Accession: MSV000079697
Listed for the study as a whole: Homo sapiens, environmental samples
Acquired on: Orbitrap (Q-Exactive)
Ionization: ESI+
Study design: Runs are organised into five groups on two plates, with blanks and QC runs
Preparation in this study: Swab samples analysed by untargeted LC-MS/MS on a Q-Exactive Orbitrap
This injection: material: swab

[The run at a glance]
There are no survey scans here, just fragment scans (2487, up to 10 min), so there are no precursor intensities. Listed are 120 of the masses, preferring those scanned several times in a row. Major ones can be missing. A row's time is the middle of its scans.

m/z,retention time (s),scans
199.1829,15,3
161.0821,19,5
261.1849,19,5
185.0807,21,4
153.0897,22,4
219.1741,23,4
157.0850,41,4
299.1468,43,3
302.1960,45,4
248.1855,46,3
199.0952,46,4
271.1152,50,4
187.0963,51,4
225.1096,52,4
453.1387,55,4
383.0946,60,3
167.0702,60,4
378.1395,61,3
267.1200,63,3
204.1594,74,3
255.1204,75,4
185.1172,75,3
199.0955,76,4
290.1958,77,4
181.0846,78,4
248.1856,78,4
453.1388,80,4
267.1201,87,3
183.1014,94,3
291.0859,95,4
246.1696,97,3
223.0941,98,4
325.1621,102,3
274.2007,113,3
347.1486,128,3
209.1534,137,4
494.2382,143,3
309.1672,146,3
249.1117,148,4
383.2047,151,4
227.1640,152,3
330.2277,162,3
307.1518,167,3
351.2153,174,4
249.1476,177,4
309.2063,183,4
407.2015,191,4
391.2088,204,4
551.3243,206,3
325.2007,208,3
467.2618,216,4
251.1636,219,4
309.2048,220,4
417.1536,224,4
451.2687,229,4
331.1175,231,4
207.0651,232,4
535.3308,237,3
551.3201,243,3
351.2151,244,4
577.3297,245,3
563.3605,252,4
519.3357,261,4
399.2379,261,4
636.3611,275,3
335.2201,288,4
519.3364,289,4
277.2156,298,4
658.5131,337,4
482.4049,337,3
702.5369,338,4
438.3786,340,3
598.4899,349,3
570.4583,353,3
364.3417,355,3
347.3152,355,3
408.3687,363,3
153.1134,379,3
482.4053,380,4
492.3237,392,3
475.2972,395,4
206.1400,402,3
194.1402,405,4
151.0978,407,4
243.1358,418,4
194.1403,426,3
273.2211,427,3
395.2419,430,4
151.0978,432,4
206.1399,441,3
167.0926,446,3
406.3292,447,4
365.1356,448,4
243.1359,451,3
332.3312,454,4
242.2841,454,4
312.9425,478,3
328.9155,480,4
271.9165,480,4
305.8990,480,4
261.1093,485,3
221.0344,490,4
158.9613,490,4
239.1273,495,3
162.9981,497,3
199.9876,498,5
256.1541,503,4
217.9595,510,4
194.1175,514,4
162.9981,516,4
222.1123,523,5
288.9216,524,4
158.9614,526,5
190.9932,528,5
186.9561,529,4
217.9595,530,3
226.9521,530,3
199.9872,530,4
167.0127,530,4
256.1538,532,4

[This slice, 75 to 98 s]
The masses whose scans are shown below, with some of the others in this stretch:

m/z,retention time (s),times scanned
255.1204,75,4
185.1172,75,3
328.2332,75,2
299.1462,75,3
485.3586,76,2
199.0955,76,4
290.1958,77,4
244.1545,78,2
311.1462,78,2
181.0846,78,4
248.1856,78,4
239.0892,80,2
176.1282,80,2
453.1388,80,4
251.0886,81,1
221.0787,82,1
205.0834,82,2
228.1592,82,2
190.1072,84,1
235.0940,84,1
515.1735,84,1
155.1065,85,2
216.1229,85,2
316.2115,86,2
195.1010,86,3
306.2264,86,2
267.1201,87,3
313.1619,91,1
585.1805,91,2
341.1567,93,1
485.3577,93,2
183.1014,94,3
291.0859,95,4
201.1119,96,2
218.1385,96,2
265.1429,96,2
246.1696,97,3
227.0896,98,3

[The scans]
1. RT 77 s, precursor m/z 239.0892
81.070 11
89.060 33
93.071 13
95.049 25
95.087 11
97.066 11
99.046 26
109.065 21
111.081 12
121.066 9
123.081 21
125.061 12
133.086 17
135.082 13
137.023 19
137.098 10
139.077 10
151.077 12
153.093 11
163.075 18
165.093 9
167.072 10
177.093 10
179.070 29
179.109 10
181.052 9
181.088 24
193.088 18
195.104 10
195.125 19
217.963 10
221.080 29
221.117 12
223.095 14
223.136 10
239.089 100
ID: Losses from the precursor: H2O to 221.080. Fragments with one fitting formula: 133.086 C6H13O3+, 111.081 C7H11O+, 109.065 C7H9O+, 95.049 C6H7O+, 89.060 C4H9O2+, 81.070 C6H9+. Possible markers: 133.086 (polyethylene glycol unit), 89.060 (polyethylene glycol unit).

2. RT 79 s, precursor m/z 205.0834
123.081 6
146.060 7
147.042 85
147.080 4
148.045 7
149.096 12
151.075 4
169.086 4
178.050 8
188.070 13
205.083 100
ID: Best ion formula, uncertain: C10H14NaO3+. (p = 0.87).
Annotated peaks: 147.042 C7H8NaO2+ (C3H6O lost) | 147.080 C10H11O+ | 151.075 C9H11O2+ (CH3NaO lost) | 169.086 C9H13O3+ (CHNa lost) | 205.083 C10H14NaO3+ precursor

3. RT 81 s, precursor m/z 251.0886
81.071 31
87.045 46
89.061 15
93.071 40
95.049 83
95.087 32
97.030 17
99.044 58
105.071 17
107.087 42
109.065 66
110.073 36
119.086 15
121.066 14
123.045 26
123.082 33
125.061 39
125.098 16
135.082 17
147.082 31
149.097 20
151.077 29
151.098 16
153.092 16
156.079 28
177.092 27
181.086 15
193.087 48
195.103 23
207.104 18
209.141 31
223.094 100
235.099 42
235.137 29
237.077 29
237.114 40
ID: The ion is C11H16NaO5+. This ion alone may not settle the call.

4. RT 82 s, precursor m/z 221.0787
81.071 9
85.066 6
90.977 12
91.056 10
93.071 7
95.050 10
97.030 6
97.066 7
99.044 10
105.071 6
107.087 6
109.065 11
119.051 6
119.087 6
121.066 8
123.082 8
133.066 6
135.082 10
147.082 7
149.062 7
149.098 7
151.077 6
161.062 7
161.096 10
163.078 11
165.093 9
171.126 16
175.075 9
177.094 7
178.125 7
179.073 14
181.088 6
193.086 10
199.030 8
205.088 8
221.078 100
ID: Best ion formula, uncertain: C10H14NaO4+. A better scan would help confirm this.

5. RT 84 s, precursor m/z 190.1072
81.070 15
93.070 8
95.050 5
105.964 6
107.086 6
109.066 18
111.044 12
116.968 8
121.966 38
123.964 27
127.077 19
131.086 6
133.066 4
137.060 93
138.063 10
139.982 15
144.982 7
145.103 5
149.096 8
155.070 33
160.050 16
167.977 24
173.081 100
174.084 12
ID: Likely formula C8H12O4 ([M+NH4]+, ion C8H16NO4+). A better scan would help confirm this. (p = 0.90).
Annotated peaks: 81.070 C6H9+ (C2H7NO4 lost) | 93.070 C7H9+ | 111.044 C6H7O2+ | 137.060 C8H9O2+ (2 H2O + NH3 lost) | 155.070 C8H11O3+ (H2O + NH3 lost) | 173.081 C8H13O4+ (NH3 lost)

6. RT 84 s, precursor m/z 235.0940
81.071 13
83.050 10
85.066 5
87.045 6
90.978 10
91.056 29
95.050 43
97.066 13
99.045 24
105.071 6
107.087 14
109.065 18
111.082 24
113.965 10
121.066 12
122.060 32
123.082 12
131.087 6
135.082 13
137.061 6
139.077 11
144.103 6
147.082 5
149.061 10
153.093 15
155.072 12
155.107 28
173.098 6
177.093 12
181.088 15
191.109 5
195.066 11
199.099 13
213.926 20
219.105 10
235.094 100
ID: The ion is C11H16NaO4+. This ion alone may not settle the call.

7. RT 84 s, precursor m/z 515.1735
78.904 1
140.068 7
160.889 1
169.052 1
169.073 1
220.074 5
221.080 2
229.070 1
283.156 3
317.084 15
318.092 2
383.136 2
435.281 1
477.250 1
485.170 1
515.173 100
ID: Best ion formula, uncertain: C21H32NaO13+. A better scan would help confirm this.

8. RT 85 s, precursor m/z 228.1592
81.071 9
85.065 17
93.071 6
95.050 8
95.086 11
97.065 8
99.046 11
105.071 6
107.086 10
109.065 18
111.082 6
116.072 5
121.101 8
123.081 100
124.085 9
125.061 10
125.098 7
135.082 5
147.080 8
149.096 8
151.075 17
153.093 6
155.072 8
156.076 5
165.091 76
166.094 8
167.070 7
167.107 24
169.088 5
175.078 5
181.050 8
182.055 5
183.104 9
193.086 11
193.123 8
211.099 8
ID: Likely formula C12H18O3 ([M+NH4]+, ion C12H22NO3+). (p = 0.79).
Annotated peaks: 81.071 C6H9+ (C6H13NO3 lost) | 85.065 C5H9O+ (C7H13NO2 lost) | 95.050 C6H7O+ (C6H15NO2 lost) | 95.086 C7H11+ (C5H11NO3 lost) | 97.065 C6H9O+ (C6H13NO2 lost) | 107.086 C8H11+ (C4H11NO3 lost) | 109.065 C7H9O+ (C5H13NO2 lost) | 147.080 C10H11O+ | 151.075 C9H11O2+ | 165.091 C10H13O2+ | 167.107 C10H15O2+ (C2H7NO lost) | 193.123 C12H17O2+ (H2O + NH3 lost)
Possible structures for C12H18O3 [M+NH4]+ (probability): Jasmonic acid, CCC=CCC1C(=O)CCC1CC(=O)O: 0.10 | not listed: 0.90

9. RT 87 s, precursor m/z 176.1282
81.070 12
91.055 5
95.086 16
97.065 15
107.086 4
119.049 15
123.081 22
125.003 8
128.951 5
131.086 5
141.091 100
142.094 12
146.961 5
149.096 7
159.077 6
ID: Likely formula C8H14O3 ([M+NH4]+, ion C8H18NO3+). (p = 0.92).
Annotated peaks: 81.070 C6H9+ | 91.055 C7H7+ | 95.086 C7H11+ | 97.065 C6H9O+ | 141.091 C8H13O2+ (H2O + NH3 lost)
Possible structures for C8H14O3 [M+NH4]+ (probability): 5-ethyl-5-[(1R)-1-hydroxyethyl]oxolan-2-one, CCC1(C(C)O)CCC(=O)O1: 0.05 | 4-ethyl-5-oxohexanoic acid, CCC(CCC(=O)O)C(C)=O: 0.05 | 6-(1-hydroxyethyl)-5-methyloxan-2-one, CC(O)C1OC(=O)CCC1C: 0.04 | not listed: 0.86

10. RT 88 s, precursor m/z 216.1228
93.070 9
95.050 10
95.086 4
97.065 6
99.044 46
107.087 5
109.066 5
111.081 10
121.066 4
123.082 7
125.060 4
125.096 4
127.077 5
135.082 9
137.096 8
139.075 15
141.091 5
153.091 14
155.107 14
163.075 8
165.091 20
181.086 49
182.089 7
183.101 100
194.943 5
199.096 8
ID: The ion is C10H18NO4+. (p = 1.00).
Annotated peaks: 93.070 C7H9+ (C3H9NO4 lost) | 95.050 C6H7O+ (C4H11NO3 lost) | 95.086 C7H11+ (C3H7NO4 lost) | 97.065 C6H9O+ (C4H9NO3 lost) | 99.044 C5H7O2+ (C5H11NO2 lost) | 111.081 C7H11O+ (C3H7NO3 lost) | 125.060 C7H9O2+ (C3H9NO2 lost) | 137.096 C9H13O+ (CH5NO3 lost) | 139.075 C8H11O2+ (C2H7NO2 lost) | 141.091 C8H13O2+ (C2H5NO2 lost) | 153.091 C9H13O2+ (CH5NO2 lost) | 155.107 C9H15O2+ (CH3NO2 lost) | 163.075 C10H11O2+ (2 H2O + NH3 lost) | 181.086 C10H13O3+ (H2O + NH3 lost) | 199.096 C10H15O4+ (NH3 lost)

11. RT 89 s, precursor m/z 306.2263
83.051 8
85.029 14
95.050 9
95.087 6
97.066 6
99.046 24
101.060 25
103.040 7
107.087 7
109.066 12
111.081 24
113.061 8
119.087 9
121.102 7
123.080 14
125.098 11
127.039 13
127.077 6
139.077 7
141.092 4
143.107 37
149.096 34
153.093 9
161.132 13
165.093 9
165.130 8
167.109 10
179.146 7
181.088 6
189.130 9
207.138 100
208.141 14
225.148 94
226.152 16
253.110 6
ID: Fragments with one fitting formula: 161.132 C12H17+, 143.107 C8H15O2+, 101.060 C5H9O2+, 85.029 C4H5O2+. Ranked ion formulas (unconfirmed): C15H32NO5+, score 0.30.

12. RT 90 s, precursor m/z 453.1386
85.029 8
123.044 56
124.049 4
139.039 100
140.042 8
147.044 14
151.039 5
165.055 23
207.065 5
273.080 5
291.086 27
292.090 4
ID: [M+H]+ of C21H24O11; a weak lead is Catechin 7-O-glucopyranoside, OCC1OC(Oc2cc(O)c3c(c2)OC(c2ccc(O)c(O)c2)C(O)C3)C(O)C(O)C1O or something close to it. (p = 0.50). Class: Flavonoids.
Annotated peaks: 85.029 C4H5O2+ | 123.044 C7H7O2+ | 139.039 C7H7O3+ | 147.044 C9H7O2+ | 151.039 C8H7O3+ | 165.055 C9H9O3+ | 207.065 C11H11O4+ | 291.086 C15H15O6+ (C6H10O5 lost)

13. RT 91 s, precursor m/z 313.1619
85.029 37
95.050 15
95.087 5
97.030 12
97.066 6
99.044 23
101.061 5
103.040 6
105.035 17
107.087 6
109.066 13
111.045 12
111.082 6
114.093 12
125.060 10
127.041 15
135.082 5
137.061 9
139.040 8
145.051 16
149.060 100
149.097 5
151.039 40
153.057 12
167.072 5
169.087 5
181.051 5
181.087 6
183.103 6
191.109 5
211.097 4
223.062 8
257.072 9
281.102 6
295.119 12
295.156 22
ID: Fragments with one fitting formula: 99.044 C5H7O2+, 85.029 C4H5O2+.

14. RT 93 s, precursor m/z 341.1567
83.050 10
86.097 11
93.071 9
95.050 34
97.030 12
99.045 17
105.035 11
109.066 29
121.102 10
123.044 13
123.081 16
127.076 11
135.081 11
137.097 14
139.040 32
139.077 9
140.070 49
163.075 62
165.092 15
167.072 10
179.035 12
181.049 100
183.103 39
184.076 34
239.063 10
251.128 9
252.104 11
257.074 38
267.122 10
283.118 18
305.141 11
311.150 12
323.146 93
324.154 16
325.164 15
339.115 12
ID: Losses from the precursor: H2O to 323.146. Fragments with one fitting formula: 123.044 C7H7O2+.

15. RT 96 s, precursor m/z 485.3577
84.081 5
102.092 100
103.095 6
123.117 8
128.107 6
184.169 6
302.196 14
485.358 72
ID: Likely CC1(C)CC(OC(=O)CCC(=O)OC2CC(C)(C)N(CCO)C(C)(C)C2)CC(C)(C)N1CCO (C26H48N2O6, [M+H]+). (p = 0.72). Class: Piperidines.
Annotated peaks: 84.081 C5H10N+ tetrahydropyridinium (piperidine type) | 102.092 C5H12NO+ | 123.117 C9H15+ | 128.107 C7H14NO+ | 184.169 C11H22NO+ | 302.196 C15H28NO5+ (C11H21NO lost) | 485.358 C26H49N2O6+ precursor
Possible structures for C26H48N2O6 [M+H]+ (probability): CC1(C)CC(OC(=O)CCC(=O)OC2CC(C)(C)N(CCO)C(C)(C)C2)CC(C)(C)N1CCO: 0.72 | CCON1C(C)(C)CC(OC(=O)CCC(=O)OC2CC(C)(C)N(OCC)C(C)(C)C2)CC1(C)C: 0.04 | not listed: 0.24

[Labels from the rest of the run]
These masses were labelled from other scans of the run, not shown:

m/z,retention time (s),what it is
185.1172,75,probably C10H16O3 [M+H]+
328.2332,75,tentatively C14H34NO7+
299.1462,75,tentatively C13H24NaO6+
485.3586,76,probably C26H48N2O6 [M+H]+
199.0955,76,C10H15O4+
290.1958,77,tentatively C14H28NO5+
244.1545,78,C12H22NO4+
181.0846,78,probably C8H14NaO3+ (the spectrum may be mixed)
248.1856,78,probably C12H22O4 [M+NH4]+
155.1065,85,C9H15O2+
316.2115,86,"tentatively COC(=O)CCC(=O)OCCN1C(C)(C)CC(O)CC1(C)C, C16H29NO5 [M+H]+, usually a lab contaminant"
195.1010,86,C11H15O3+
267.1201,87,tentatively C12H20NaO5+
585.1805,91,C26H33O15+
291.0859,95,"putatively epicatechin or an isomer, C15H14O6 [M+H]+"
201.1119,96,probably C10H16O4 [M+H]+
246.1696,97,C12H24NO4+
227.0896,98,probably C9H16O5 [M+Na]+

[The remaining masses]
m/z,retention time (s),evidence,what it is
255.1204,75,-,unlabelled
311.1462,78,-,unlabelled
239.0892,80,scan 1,unlabelled
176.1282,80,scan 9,probably C8H14O3 [M+NH4]+
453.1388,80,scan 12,"tentatively Catechin 7-O-glucopyranoside or an isomer, C21H24O11 [M+H]+"
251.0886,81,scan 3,probably C11H16NaO5+
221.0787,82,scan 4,tentatively C10H14NaO4+
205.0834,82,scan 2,tentatively C10H14NaO3+
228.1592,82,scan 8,probably C12H18O3 [M+NH4]+
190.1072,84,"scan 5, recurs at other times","probably C8H12O4 [M+NH4]+ (perhaps background, or a peak's tail)"
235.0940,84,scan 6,probably C11H16NaO4+
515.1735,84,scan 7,tentatively C21H32NaO13+
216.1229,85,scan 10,C10H18NO4+
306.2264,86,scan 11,unlabelled
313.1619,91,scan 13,unlabelled
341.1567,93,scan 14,unlabelled
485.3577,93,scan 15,"likely CC1(C)CC(OC(=O)CCC(=O)OC2CC(C)(C)N(CCO)C(C)(C)C2)CC(C)(C)N1CCO, C26H48N2O6 [M+H]+, usually a lab contaminant"
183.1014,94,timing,probably [M+H-H2O]+ of the molecule that gives 201.1119 (C10H16O4)
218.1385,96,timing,probably [M+NH4]+ of the molecule that gives 201.1119 (C10H16O4)
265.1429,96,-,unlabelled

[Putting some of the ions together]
- At 96 s, 3 masses probably come from one molecule, C10H16O4: 201.1119 [M+H]+, 218.1385 [M+NH4]+ and 183.1014 [M+H-H2O]+.